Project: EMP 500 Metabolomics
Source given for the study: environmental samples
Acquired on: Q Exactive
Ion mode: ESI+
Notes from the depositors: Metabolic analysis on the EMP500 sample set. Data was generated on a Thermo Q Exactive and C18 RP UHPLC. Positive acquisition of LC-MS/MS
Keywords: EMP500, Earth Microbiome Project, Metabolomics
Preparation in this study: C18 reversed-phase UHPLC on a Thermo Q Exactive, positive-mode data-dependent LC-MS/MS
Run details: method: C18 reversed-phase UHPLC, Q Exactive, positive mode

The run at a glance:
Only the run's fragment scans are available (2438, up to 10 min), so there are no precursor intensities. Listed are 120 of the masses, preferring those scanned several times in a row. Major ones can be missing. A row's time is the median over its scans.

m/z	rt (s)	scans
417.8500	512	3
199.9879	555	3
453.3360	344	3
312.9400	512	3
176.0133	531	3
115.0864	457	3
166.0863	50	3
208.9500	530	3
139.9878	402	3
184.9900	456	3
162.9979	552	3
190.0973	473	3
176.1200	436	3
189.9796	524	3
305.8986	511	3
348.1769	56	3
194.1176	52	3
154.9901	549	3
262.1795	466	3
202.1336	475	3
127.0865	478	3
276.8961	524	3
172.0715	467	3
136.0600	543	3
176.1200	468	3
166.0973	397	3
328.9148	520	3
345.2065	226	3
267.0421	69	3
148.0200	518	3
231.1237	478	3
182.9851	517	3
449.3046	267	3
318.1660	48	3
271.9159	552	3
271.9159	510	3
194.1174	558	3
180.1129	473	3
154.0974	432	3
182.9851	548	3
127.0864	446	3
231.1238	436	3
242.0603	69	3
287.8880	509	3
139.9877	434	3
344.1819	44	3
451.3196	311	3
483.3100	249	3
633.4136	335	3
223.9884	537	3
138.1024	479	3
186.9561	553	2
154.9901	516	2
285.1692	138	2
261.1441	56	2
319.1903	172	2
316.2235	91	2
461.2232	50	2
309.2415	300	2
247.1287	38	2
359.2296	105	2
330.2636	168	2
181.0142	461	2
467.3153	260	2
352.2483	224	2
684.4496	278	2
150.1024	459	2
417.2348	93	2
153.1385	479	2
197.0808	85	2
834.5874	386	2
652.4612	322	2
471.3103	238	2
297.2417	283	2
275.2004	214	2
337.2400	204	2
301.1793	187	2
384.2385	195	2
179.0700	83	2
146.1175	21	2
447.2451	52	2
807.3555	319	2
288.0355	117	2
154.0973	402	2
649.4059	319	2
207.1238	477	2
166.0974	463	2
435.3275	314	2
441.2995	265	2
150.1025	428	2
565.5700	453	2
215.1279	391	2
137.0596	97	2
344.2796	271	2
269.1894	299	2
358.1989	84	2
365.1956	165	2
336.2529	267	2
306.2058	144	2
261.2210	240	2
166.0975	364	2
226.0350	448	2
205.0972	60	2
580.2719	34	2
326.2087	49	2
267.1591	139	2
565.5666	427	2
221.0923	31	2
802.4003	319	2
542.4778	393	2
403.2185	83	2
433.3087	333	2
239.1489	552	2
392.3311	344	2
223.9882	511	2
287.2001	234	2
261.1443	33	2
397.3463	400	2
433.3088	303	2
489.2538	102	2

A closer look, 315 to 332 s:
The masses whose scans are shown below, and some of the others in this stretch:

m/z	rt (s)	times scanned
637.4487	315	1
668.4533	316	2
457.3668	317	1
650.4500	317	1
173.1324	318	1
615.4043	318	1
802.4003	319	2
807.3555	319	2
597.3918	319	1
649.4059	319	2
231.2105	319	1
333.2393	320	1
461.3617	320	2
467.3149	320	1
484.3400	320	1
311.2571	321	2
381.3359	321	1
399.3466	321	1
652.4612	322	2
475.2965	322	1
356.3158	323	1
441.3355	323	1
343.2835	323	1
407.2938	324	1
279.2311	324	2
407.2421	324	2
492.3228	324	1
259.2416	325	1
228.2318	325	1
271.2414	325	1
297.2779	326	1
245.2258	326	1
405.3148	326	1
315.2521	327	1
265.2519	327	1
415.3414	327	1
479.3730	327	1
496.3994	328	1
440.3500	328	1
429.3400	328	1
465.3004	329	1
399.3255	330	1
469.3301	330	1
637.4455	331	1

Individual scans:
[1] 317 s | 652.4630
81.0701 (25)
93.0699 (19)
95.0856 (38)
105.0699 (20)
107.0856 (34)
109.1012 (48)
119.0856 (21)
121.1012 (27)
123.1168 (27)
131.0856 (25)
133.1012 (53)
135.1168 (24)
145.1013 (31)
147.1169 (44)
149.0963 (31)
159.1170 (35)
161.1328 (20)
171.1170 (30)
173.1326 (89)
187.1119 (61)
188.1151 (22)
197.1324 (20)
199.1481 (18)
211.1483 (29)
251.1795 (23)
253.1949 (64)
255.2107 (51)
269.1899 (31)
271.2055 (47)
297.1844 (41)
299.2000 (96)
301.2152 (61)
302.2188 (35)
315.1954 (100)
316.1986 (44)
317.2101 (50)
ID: By mass alone: 173.1326 C13H17+, 171.1170 C13H15+, 161.1328 C12H17+, 149.0963 C10H13O+, 131.0856 C10H11+, 123.1168 C9H15+, 119.0856 C9H11+, 109.1012 C8H13+, 107.0856 C8H11+, 105.0699 C8H9+, 95.0856 C7H11+, 93.0699 C7H9+, 81.0701 C6H9+.

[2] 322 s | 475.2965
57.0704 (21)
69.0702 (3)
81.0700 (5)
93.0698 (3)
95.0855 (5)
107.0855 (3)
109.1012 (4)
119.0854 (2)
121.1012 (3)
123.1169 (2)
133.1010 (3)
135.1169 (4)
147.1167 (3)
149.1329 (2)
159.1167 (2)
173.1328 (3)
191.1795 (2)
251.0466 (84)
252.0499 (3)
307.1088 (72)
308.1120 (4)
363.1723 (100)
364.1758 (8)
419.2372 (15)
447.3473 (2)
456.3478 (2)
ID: Tentatively bis(2,4-ditert-butylphenyl) hydrogen phosphate, CC(C)(C)c1ccc(OP(=O)(O)Oc2ccc(C(C)(C)C)cc2C(C)(C)C)c(C(C)(C)C)c1 (C28H43O4P, [M+H]+). Class: Organic phosphoric acids and derivatives.
Chance of each structure for C28H43O4P [M+H]+: bis(2,4-ditert-butylphenyl) hydrogen phosphate, CC(C)(C)c1ccc(OP(=O)(O)Oc2ccc(C(C)(C)C)cc2C(C)(C)C)c(C(C)(C)C)c1, p=0.56 | other, p=0.44
Peak formulas, by exact mass: 57.0704 = C4H9+ | 81.0700 = C6H9+ | 95.0855 = C7H11+ | 109.1012 = C8H13+ | 251.0466 = C12H12O4P+ | 307.1088 = C16H20O4P+ | 363.1723 = C20H28O4P+ | 419.2372 = C24H36O4P+ (loss of C4H8)

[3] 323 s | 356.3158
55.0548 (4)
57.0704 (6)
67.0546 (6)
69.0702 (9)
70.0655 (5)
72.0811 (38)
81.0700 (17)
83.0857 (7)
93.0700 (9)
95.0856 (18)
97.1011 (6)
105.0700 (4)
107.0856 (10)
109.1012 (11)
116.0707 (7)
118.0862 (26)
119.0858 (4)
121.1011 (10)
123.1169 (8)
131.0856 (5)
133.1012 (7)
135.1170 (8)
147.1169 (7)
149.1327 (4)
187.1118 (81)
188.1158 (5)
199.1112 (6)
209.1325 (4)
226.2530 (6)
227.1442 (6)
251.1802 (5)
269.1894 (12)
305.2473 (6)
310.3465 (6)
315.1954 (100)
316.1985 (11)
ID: The ion is C21H42NO3+. A better scan would help confirm this.

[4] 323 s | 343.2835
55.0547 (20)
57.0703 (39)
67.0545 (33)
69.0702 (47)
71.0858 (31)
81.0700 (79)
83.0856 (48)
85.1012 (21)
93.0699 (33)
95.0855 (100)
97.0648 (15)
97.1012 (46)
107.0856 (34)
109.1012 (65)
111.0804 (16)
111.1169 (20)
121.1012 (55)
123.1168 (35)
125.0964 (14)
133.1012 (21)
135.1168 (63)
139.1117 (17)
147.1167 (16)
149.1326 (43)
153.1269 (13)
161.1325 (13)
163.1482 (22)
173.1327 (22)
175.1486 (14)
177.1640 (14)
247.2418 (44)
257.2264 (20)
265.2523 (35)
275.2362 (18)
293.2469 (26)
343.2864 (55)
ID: Tentatively Eicosanedioic acid, O=C(O)CCCCCCCCCCCCCCCCCCC(=O)O or a related isomer (C20H38O4, [M+H]+).
Chance of each structure for C20H38O4 [M+H]+: Eicosanedioic acid, O=C(O)CCCCCCCCCCCCCCCCCCC(=O)O, p=0.24 | other, p=0.76
Peak formulas, by exact mass: 55.0547 = C4H7+ | 57.0703 = C4H9+ | 67.0545 = C5H7+ | 69.0702 = C5H9+ | 71.0858 = C5H11+ | 81.0700 = C6H9+ | 83.0856 = C6H11+ | 85.1012 = C6H13+ | 93.0699 = C7H9+ | 95.0855 = C7H11+ | 97.0648 = C6H9O+ | 97.1012 = C7H13+ | 107.0856 = C8H11+ | 109.1012 = C8H13+ | 111.0804 = C7H11O+ | 111.1169 = C8H15+ | 123.1168 = C9H15+ | 125.0964 = C8H13O+ | 139.1117 = C9H15O+ | 149.1326 = C11H17+ | 153.1269 = C10H17O+ | 161.1325 = C12H17+ | 163.1482 = C12H19+ | 173.1327 = C13H17+ | 175.1486 = C13H19+ | 177.1640 = C13H21+ | 247.2418 = C18H31+ | 257.2264 = C19H29+ | 265.2523 = C18H33O+ (loss of C2H6O3) | 275.2362 = C19H31O+ | 293.2469 = C19H33O2+ | 343.2864 = C20H39O4+ precursor

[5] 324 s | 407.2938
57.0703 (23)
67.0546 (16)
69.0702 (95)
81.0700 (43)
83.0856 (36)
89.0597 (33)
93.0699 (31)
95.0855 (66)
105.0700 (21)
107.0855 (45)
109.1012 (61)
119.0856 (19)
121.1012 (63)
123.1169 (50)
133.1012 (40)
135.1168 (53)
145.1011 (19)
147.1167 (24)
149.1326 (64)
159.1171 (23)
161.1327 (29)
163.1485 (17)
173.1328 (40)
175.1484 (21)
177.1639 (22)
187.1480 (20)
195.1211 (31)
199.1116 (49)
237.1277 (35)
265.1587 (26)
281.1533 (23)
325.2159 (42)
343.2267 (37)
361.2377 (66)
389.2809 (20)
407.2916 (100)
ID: By mass alone: 173.1328 C13H17+, 163.1485 C12H19+, 161.1327 C12H17+, 149.1326 C11H17+, 123.1169 C9H15+, 119.0856 C9H11+, 109.1012 C8H13+, 107.0855 C8H11+, 105.0700 C8H9+, 95.0855 C7H11+, 93.0699 C7H9+, 89.0597 C4H9O2+, 83.0856 C6H11+, 81.0700 C6H9+, 69.0702 C5H9+, 67.0546 C5H7+, 57.0703 C4H9+.

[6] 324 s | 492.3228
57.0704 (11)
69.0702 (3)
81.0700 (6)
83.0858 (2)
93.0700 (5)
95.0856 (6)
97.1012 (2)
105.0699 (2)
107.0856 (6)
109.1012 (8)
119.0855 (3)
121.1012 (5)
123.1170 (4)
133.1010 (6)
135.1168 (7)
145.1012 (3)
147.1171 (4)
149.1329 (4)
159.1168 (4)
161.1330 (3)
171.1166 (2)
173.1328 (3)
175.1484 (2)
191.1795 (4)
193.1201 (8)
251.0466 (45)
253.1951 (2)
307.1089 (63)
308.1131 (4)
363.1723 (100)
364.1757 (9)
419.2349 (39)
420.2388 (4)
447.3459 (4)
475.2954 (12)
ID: Comes out with scan 2, and the two masses fit one molecule, C28H43O4P, as [M+H]+ there and [M+NH4]+ here. Tentatively bis(2,4-ditert-butylphenyl) hydrogen phosphate, CC(C)(C)c1ccc(OP(=O)(O)Oc2ccc(C(C)(C)C)cc2C(C)(C)C)c(C(C)(C)C)c1 (C28H43O4P, [M+NH4]+). Class: Organic phosphoric acids and derivatives.
Chance of each structure for C28H43O4P [M+NH4]+: bis(2,4-ditert-butylphenyl) hydrogen phosphate, CC(C)(C)c1ccc(OP(=O)(O)Oc2ccc(C(C)(C)C)cc2C(C)(C)C)c(C(C)(C)C)c1, p=0.61 | bis(2,6-ditert-butylphenyl) hydrogen phosphate, CC(C)(C)c1cccc(C(C)(C)C)c1OP(=O)(O)Oc1c(C(C)(C)C)cccc1C(C)(C)C, p=0.04 | bis(3,5-ditert-butylphenyl) hydrogen phosphate, CC(C)(C)c1cc(OP(=O)(O)Oc2cc(C(C)(C)C)cc(C(C)(C)C)c2)cc(C(C)(C)C)c1, p=0.03 | other, p=0.32
Peak formulas, by exact mass: 57.0704 = C4H9+ | 81.0700 = C6H9+ | 93.0700 = C7H9+ | 95.0856 = C7H11+ | 107.0856 = C8H11+ | 109.1012 = C8H13+ | 191.1795 = C14H23+ | 251.0466 = C12H12O4P+ | 307.1089 = C16H20O4P+ | 363.1723 = C20H28O4P+ | 419.2349 = C24H36O4P+ (loss of C4H11N) | 475.2954 = C28H44O4P+ (loss of NH3)

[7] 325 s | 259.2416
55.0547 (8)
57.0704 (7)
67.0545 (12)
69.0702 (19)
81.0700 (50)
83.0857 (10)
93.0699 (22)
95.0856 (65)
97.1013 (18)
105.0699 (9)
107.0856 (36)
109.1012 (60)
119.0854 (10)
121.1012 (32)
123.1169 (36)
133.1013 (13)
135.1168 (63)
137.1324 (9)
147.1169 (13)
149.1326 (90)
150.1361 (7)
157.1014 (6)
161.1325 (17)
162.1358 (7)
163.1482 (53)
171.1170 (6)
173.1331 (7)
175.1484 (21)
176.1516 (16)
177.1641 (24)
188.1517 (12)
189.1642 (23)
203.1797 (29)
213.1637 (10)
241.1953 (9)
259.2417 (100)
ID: The ion is C19H31+.
Peak formulas, by exact mass: 55.0547 = C4H7+ | 57.0704 = C4H9+ | 67.0545 = C5H7+ | 69.0702 = C5H9+ | 81.0700 = C6H9+ | 83.0857 = C6H11+ | 93.0699 = C7H9+ | 95.0856 = C7H11+ | 97.1013 = C7H13+ | 105.0699 = C8H9+ | 107.0856 = C8H11+ | 109.1012 = C8H13+ | 119.0854 = C9H11+ | 123.1169 = C9H15+ | 137.1324 = C10H17+ | 149.1326 = C11H17+ | 161.1325 = C12H17+ (loss of C7H14) | 163.1482 = C12H19+ (loss of C7H12) | 173.1331 = C13H17+ (loss of C6H14) | 175.1484 = C13H19+ (loss of C6H12) | 177.1641 = C13H21+ (loss of C6H10) | 189.1642 = C14H21+ (loss of C5H10) | 203.1797 = C15H23+ (loss of C4H8) | 259.2417 = C19H31+ precursor

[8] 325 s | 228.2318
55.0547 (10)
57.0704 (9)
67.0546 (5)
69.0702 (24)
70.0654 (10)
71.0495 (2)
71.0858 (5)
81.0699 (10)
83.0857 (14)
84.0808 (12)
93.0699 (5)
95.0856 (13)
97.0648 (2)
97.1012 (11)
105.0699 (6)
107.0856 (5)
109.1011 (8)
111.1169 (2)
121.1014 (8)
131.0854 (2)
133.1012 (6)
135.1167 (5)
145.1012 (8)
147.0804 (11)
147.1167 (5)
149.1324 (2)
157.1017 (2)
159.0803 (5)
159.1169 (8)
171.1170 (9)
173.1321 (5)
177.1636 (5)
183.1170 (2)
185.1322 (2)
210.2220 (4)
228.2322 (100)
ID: C14H30NO+; most likely C14H29NO as [M+H]+. No structure assigned.
Peak formulas, by exact mass: 55.0547 = C4H7+ | 57.0704 = C4H9+ | 67.0546 = C5H7+ | 69.0702 = C5H9+ | 70.0654 = C4H8N+ | 71.0495 = C4H7O+ | 71.0858 = C5H11+ | 81.0699 = C6H9+ | 83.0857 = C6H11+ | 84.0808 = C5H10N+ | 93.0699 = C7H9+ | 95.0856 = C7H11+ | 97.0648 = C6H9O+ | 97.1012 = C7H13+ | 107.0856 = C8H11+ | 109.1011 = C8H13+ | 111.1169 = C8H15+ | 210.2220 = C14H28N+ (loss of H2O) | 228.2322 = C14H30NO+ precursor

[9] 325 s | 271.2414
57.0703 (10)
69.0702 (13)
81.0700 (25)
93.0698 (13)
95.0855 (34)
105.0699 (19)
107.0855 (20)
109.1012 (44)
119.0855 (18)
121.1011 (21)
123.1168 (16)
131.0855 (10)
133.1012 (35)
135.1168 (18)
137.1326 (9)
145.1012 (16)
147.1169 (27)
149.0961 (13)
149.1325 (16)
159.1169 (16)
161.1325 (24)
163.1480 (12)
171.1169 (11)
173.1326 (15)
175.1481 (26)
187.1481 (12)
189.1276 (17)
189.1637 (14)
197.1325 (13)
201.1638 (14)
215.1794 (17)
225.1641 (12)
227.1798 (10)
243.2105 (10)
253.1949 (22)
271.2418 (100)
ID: The ion is C20H31+.
Peak formulas, by exact mass: 57.0703 = C4H9+ | 69.0702 = C5H9+ | 81.0700 = C6H9+ | 93.0698 = C7H9+ | 95.0855 = C7H11+ | 105.0699 = C8H9+ | 107.0855 = C8H11+ | 109.1012 = C8H13+ | 119.0855 = C9H11+ | 123.1168 = C9H15+ | 131.0855 = C10H11+ | 137.1326 = C10H17+ | 149.1325 = C11H17+ | 161.1325 = C12H17+ | 163.1480 = C12H19+ | 171.1169 = C13H15+ | 173.1326 = C13H17+ (loss of C7H14) | 175.1481 = C13H19+ (loss of C7H12) | 187.1481 = C14H19+ (loss of C6H12) | 189.1637 = C14H21+ (loss of C6H10) | 201.1638 = C15H21+ (loss of C5H10) | 215.1794 = C16H23+ (loss of C4H8) | 227.1798 = C17H23+ (loss of C3H8) | 243.2105 = C18H27+ (loss of C2H4) | 271.2418 = C20H31+ precursor

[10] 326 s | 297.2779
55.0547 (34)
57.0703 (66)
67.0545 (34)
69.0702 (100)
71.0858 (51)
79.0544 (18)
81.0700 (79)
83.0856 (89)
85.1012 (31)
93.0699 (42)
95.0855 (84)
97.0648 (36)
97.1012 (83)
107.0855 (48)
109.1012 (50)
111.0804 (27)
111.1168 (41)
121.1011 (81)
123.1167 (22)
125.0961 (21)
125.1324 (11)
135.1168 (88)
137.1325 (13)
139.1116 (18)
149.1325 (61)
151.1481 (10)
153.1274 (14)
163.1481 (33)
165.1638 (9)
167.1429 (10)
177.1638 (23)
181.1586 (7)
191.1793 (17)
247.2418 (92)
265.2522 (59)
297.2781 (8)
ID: A weak lead: FA 18:1 methyl ester, C19H36O2, [M+H]+.
Peak formulas, by exact mass: 55.0547 = C4H7+ | 57.0703 = C4H9+ | 67.0545 = C5H7+ | 69.0702 = C5H9+ | 71.0858 = C5H11+ | 79.0544 = C6H7+ | 81.0700 = C6H9+ | 83.0856 = C6H11+ | 85.1012 = C6H13+ | 93.0699 = C7H9+ | 95.0855 = C7H11+ | 97.0648 = C6H9O+ | 97.1012 = C7H13+ | 107.0855 = C8H11+ | 109.1012 = C8H13+ | 111.0804 = C7H11O+ | 111.1168 = C8H15+ | 123.1167 = C9H15+ | 125.0961 = C8H13O+ | 125.1324 = C9H17+ | 137.1325 = C10H17+ | 139.1116 = C9H15O+ | 149.1325 = C11H17+ | 151.1481 = C11H19+ | 153.1274 = C10H17O+ | 163.1481 = C12H19+ | 165.1638 = C12H21+ | 167.1429 = C11H19O+ | 181.1586 = C12H21O+ | 247.2418 = C18H31+ | 265.2522 = C18H33O+ (loss of CH4O) | 297.2781 = C19H37O2+ precursor

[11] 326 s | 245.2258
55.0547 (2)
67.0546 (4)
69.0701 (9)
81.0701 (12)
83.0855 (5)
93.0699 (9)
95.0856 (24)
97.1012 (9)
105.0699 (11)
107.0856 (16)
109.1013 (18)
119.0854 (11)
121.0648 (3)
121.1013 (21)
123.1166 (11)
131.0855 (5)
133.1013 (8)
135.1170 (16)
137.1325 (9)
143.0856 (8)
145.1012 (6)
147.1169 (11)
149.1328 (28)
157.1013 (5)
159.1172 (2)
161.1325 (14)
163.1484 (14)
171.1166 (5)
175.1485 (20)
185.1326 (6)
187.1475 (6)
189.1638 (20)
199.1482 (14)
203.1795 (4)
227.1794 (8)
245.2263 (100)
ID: The ion is C18H29+.
Peak formulas, by exact mass: 55.0547 = C4H7+ | 67.0546 = C5H7+ | 69.0701 = C5H9+ | 81.0701 = C6H9+ | 83.0855 = C6H11+ | 93.0699 = C7H9+ | 95.0856 = C7H11+ | 97.1012 = C7H13+ | 105.0699 = C8H9+ | 107.0856 = C8H11+ | 109.1013 = C8H13+ | 119.0854 = C9H11+ | 123.1166 = C9H15+ | 131.0855 = C10H11+ | 137.1325 = C10H17+ | 149.1328 = C11H17+ (loss of C7H12) | 161.1325 = C12H17+ (loss of C6H12) | 163.1484 = C12H19+ (loss of C6H10) | 175.1485 = C13H19+ (loss of C5H10) | 187.1475 = C14H19+ (loss of C4H10) | 189.1638 = C14H21+ (loss of C4H8) | 203.1795 = C15H23+ (loss of C3H6) | 245.2263 = C18H29+ precursor

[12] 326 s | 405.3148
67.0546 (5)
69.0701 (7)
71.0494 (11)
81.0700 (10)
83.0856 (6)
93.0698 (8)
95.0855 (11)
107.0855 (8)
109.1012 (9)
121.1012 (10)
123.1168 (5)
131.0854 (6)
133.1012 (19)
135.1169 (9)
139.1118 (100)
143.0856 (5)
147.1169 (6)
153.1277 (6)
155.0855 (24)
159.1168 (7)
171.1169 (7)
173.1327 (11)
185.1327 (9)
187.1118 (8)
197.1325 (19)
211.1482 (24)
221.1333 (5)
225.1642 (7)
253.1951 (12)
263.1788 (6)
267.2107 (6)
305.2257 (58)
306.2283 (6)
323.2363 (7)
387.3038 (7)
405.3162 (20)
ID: Precursor ion composition C29H41O+; no structure assigned.
Peak formulas, by exact mass: 67.0546 = C5H7+ | 69.0701 = C5H9+ | 71.0494 = C4H7O+ | 81.0700 = C6H9+ | 83.0856 = C6H11+ | 93.0698 = C7H9+ | 95.0855 = C7H11+ | 107.0855 = C8H11+ | 109.1012 = C8H13+ | 123.1168 = C9H15+ | 131.0854 = C10H11+ | 139.1118 = C9H15O+ | 143.0856 = C11H11+ | 153.1277 = C10H17O+ | 155.0855 = C12H11+ | 171.1169 = C13H15+ | 173.1327 = C13H17+ | 185.1327 = C14H17+ | 187.1118 = C13H15O+ | 197.1325 = C15H17+ | 211.1482 = C16H19+ | 221.1333 = C17H17+ | 225.1642 = C17H21+ | 253.1951 = C19H25+ | 263.1788 = C20H23+ | 267.2107 = C20H27+ | 305.2257 = C23H29+ | 323.2363 = C23H31O+ (loss of C6H10) | 387.3038 = C29H39+ (loss of H2O) | 405.3162 = C29H41O+ precursor

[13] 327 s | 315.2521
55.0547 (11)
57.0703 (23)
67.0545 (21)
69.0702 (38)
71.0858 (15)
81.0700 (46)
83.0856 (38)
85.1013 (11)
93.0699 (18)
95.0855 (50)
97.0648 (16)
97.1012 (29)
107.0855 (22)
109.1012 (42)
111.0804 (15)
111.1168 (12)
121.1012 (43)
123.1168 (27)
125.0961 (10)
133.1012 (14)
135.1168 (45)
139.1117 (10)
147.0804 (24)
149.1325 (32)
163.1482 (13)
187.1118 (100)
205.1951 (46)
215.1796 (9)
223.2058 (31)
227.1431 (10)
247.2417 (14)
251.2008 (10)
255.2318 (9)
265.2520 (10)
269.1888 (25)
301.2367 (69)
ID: C18H35O4+; most likely C18H34O4 as [M+H]+. No structure assigned.
Chance of each structure for C18H34O4 [M+H]+: Dimethyl hexadecanedioate, COC(=O)CCCCCCCCCCCCCCC(=O)OC, p=0.24 | other, p=0.76
Peak formulas, by exact mass: 55.0547 = C4H7+ | 57.0703 = C4H9+ | 67.0545 = C5H7+ | 69.0702 = C5H9+ | 71.0858 = C5H11+ | 81.0700 = C6H9+ | 83.0856 = C6H11+ | 85.1013 = C6H13+ | 93.0699 = C7H9+ | 95.0855 = C7H11+ | 97.0648 = C6H9O+ | 97.1012 = C7H13+ | 107.0855 = C8H11+ | 109.1012 = C8H13+ | 111.0804 = C7H11O+ | 111.1168 = C8H15+ | 123.1168 = C9H15+ | 125.0961 = C8H13O+ | 139.1117 = C9H15O+ | 147.0804 = C10H11O+ | 149.1325 = C11H17+ | 163.1482 = C12H19+ | 205.1951 = C15H25+ | 215.1796 = C16H23+ | 223.2058 = C15H27O+ (loss of C3H8O3) | 251.2008 = C16H27O2+ | 255.2318 = C16H31O2+ (loss of C2H4O2) | 301.2367 = C17H33O4+ (loss of CH2)

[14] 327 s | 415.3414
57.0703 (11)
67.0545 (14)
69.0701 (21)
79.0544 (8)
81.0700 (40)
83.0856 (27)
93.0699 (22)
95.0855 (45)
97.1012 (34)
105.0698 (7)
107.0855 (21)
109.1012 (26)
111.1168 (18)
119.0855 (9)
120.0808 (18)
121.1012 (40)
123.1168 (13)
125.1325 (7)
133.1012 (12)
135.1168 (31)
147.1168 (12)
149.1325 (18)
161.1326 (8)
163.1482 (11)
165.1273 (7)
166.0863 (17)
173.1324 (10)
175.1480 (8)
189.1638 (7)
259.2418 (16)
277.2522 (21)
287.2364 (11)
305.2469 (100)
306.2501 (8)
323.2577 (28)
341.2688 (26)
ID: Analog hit: 13,14-dihydro Prostaglandin F1-alpha | CCCCCC(O)CCC1C(O)CC(O)C1CCCCCCC(=O)O | [M+H]+ | delta +56.0626 | +C4H8. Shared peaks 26, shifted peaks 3. Formula C24H46O5, [M+H]+. The formula is firmer than the structure.
Peak formulas, by exact mass: 67.0545 = C5H7+ | 69.0701 = C5H9+ | 79.0544 = C6H7+ | 81.0700 = C6H9+ | 83.0856 = C6H11+ | 93.0699 = C7H9+ | 95.0855 = C7H11+ | 97.1012 = C7H13+ | 105.0698 = C8H9+ | 107.0855 = C8H11+ | 109.1012 = C8H13+ | 119.0855 = C9H11+ | 123.1168 = C9H15+ | 125.1325 = C9H17+ | 149.1325 = C11H17+ | 161.1326 = C12H17+ | 163.1482 = C12H19+ | 173.1324 = C13H17+ | 175.1480 = C13H19+ | 189.1638 = C14H21+

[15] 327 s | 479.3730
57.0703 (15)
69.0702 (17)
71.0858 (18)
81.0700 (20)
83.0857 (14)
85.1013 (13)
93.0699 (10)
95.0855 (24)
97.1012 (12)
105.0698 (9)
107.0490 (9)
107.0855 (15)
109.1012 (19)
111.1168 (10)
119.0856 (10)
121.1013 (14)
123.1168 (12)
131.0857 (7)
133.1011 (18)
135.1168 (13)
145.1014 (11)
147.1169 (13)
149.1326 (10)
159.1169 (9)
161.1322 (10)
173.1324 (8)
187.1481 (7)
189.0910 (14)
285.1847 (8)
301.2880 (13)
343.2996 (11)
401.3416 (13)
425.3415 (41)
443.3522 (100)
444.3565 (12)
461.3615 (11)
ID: C29H51O5+; most likely C29H50O5 as [M+H]+. No structure assigned.
Peak formulas, by exact mass: 57.0703 = C4H9+ | 69.0702 = C5H9+ | 71.0858 = C5H11+ | 81.0700 = C6H9+ | 83.0857 = C6H11+ | 85.1013 = C6H13+ | 93.0699 = C7H9+ | 95.0855 = C7H11+ | 97.1012 = C7H13+ | 105.0698 = C8H9+ | 107.0490 = C7H7O+ | 107.0855 = C8H11+ | 109.1012 = C8H13+ | 111.1168 = C8H15+ | 119.0856 = C9H11+ | 123.1168 = C9H15+ | 131.0857 = C10H11+ | 149.1326 = C11H17+ | 161.1322 = C12H17+ | 173.1324 = C13H17+ | 187.1481 = C14H19+ | 189.0910 = C12H13O2+ | 301.2880 = C22H37+ | 343.2996 = C24H39O+ | 401.3416 = C27H45O2+ (loss of C2H6O3) | 425.3415 = C29H45O2+ (loss of 3 H2O) | 443.3522 = C29H47O3+ (loss of 2 H2O) | 461.3615 = C29H49O4+ (loss of H2O)

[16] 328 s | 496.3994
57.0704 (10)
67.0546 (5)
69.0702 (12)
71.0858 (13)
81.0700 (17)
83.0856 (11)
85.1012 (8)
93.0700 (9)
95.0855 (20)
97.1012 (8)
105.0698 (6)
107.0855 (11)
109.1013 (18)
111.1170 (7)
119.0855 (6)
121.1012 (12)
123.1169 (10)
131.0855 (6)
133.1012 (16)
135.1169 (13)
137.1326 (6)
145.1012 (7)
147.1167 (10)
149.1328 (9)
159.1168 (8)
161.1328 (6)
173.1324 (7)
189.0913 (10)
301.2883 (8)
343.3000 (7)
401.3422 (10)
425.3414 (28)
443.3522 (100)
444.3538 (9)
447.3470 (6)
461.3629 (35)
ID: Comes out with scan 15, and the two masses fit one molecule, C29H50O5, as [M+H]+ there and [M+NH4]+ here. So this ion is probably C29H54NO5+.
Peak formulas, by exact mass: 57.0704 = C4H9+ | 67.0546 = C5H7+ | 69.0702 = C5H9+ | 71.0858 = C5H11+ | 81.0700 = C6H9+ | 83.0856 = C6H11+ | 85.1012 = C6H13+ | 93.0700 = C7H9+ | 95.0855 = C7H11+ | 97.1012 = C7H13+ | 105.0698 = C8H9+ | 107.0855 = C8H11+ | 109.1013 = C8H13+ | 111.1170 = C8H15+ | 119.0855 = C9H11+ | 123.1169 = C9H15+ | 131.0855 = C10H11+ | 137.1326 = C10H17+ | 149.1328 = C11H17+ | 161.1328 = C12H17+ | 173.1324 = C13H17+ | 189.0913 = C12H13O2+ | 301.2883 = C22H37+ | 401.3422 = C27H45O2+ | 425.3414 = C29H45O2+ | 443.3522 = C29H47O3+ (loss of 2 H2O + NH3) | 447.3470 = C28H47O4+ | 461.3629 = C29H49O4+ (loss of H2O + NH3)

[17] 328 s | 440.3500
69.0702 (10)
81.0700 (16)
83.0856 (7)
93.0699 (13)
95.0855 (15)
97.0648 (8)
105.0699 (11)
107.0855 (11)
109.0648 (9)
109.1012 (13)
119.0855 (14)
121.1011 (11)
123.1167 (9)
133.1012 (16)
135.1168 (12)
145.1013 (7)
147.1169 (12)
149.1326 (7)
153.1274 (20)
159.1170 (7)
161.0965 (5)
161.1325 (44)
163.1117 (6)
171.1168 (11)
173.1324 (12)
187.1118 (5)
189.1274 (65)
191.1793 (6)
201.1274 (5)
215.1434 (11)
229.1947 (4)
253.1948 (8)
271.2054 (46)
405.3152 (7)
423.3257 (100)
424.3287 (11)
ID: C29H46NO2+; most likely C29H42O2 as [M+NH4]+. No structure assigned.
Peak formulas, by exact mass: 69.0702 = C5H9+ | 81.0700 = C6H9+ | 83.0856 = C6H11+ | 93.0699 = C7H9+ | 95.0855 = C7H11+ | 97.0648 = C6H9O+ | 105.0699 = C8H9+ | 107.0855 = C8H11+ | 109.0648 = C7H9O+ | 109.1012 = C8H13+ | 119.0855 = C9H11+ | 123.1167 = C9H15+ | 149.1326 = C11H17+ | 153.1274 = C10H17O+ | 161.0965 = C11H13O+ | 161.1325 = C12H17+ | 163.1117 = C11H15O+ | 171.1168 = C13H15+ | 173.1324 = C13H17+ | 187.1118 = C13H15O+ | 189.1274 = C13H17O+ | 191.1793 = C14H23+ | 201.1274 = C14H17O+ | 215.1434 = C15H19O+ | 229.1947 = C17H25+ | 253.1948 = C19H25+ | 271.2054 = C19H27O+ | 405.3152 = C29H41O+ (loss of H2O + NH3) | 423.3257 = C29H43O2+ (loss of NH3)

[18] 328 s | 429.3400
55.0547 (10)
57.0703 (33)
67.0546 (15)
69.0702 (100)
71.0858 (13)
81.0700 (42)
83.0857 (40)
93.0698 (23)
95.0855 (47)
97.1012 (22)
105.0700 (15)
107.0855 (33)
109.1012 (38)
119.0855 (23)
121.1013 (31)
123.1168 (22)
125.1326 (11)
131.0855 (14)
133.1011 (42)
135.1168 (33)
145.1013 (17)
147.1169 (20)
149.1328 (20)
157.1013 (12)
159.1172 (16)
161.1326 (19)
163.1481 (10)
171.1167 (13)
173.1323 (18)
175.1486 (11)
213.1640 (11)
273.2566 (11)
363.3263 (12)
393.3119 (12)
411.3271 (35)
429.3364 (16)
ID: By mass alone: 173.1323 C13H17+, 171.1167 C13H15+, 163.1481 C12H19+, 161.1326 C12H17+, 157.1013 C12H13+, 149.1328 C11H17+, 131.0855 C10H11+, 125.1326 C9H17+, 123.1168 C9H15+, 119.0855 C9H11+, 109.1012 C8H13+, 107.0855 C8H11+, 105.0700 C8H9+, 97.1012 C7H13+, 95.0855 C7H11+, 93.0698 C7H9+, 83.0857 C6H11+, 81.0700 C6H9+, 71.0858 C5H11+, 69.0702 C5H9+, 67.0546 C5H7+, 57.0703 C4H9+, 55.0547 C4H7+. Candidate ion formulas, none certain: C25H49O3S+, score 0.45.

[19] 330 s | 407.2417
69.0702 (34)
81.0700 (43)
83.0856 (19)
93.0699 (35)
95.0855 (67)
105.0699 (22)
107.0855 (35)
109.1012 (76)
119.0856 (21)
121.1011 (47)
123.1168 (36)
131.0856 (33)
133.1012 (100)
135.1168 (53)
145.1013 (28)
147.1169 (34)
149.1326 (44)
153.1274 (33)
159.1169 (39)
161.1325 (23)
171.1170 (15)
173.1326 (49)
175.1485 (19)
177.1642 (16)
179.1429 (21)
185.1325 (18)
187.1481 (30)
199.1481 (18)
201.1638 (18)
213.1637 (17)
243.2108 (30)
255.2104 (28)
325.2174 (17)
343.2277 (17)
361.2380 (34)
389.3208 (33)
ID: C23H35O6+; most likely C23H34O6 as [M+H]+. No structure assigned. A better scan would help confirm this.
Peak formulas, by exact mass: 69.0702 = C5H9+ | 81.0700 = C6H9+ | 83.0856 = C6H11+ | 93.0699 = C7H9+ | 95.0855 = C7H11+ | 105.0699 = C8H9+ | 107.0855 = C8H11+ | 109.1012 = C8H13+ | 119.0856 = C9H11+ | 123.1168 = C9H15+ | 131.0856 = C10H11+ | 149.1326 = C11H17+ | 153.1274 = C10H17O+ | 161.1325 = C12H17+ | 171.1170 = C13H15+ | 173.1326 = C13H17+ | 175.1485 = C13H19+ | 177.1642 = C13H21+ | 179.1429 = C12H19O+ | 185.1325 = C14H17+ | 187.1481 = C14H19+ | 199.1481 = C15H19+ | 201.1638 = C15H21+ | 213.1637 = C16H21+ | 243.2108 = C18H27+ | 255.2104 = C19H27+ | 325.2174 = C22H29O2+ | 343.2277 = C22H31O3+ (loss of CH2O2 + H2O) | 361.2380 = C22H33O4+ (loss of CH2O2)

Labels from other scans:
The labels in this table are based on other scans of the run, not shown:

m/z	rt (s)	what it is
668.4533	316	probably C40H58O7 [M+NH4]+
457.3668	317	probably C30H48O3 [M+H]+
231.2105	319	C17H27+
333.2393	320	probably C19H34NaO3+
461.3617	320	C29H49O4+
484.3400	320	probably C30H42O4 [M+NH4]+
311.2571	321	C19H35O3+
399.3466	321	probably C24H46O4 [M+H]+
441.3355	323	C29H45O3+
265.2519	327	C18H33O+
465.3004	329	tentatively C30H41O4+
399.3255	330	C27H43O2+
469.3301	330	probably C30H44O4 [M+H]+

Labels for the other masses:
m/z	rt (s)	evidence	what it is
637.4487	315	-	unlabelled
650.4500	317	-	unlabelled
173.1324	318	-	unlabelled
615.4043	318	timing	probably [M+H-2H2O]+ of the molecule that gives 668.4533 (C40H58O7)
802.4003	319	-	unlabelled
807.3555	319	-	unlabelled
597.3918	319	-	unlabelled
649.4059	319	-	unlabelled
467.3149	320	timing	probably [M+H]+ of the molecule that gives 484.3400 (C30H42O4)
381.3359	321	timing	probably [M+H-H2O]+ of the molecule that gives 399.3466 (C24H46O4)
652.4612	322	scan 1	unlabelled
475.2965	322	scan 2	tentatively bis(2,4-ditert-butylphenyl) hydrogen phosphate, C28H43O4P [M+H]+, usually a lab contaminant
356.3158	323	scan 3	probably C21H42NO3+
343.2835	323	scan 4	tentatively Eicosanedioic acid or an isomer, C20H38O4 [M+H]+
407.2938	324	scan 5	unlabelled
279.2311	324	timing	probably [M+H-2H2O]+ of the molecule that gives 315.2521 (C18H34O4)
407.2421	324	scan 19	probably C23H34O6 [M+H]+
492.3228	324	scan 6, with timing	probably [M+NH4]+ of the molecule that gives 475.2965 (C28H43O4P), usually a lab contaminant
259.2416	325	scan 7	C19H31+
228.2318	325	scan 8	probably C14H29NO [M+H]+
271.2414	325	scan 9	C20H31+
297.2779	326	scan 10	tentatively FA 18:1 methyl ester, C19H36O2 [M+H]+
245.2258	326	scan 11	C18H29+
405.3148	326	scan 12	C29H41O+
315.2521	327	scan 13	probably C18H34O4 [M+H]+
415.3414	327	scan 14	probably C24H46O5 [M+H]+
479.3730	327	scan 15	probably C29H50O5 [M+H]+
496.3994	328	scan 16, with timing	probably [M+NH4]+ of the molecule that gives 479.3730 (C29H50O5)
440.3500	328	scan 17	probably C29H42O2 [M+NH4]+
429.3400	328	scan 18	unlabelled
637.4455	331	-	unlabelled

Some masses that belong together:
- At 316 s, 2 masses probably come from one molecule, C40H58O7: 668.4533 [M+NH4]+ and 615.4043 [M+H-2H2O]+.
- At 320 s, 2 masses probably come from one molecule, C30H42O4: 484.3400 [M+NH4]+ and 467.3149 [M+H]+.
- At 321 s, 2 masses probably come from one molecule, C24H46O4: 399.3466 [M+H]+ and 381.3359 [M+H-H2O]+.
- At 322 s, 2 masses probably come from one molecule, tentatively bis(2,4-ditert-butylphenyl) hydrogen phosphate (C28H43O4P), usually a lab contaminant: 475.2965 [M+H]+ and 492.3228 [M+NH4]+.
- At 327 s, 2 masses probably come from one molecule, C18H34O4: 315.2521 [M+H]+ and 279.2311 [M+H-2H2O]+.
- At 327 s, 2 masses probably come from one molecule, C29H50O5: 479.3730 [M+H]+ and 496.3994 [M+NH4]+.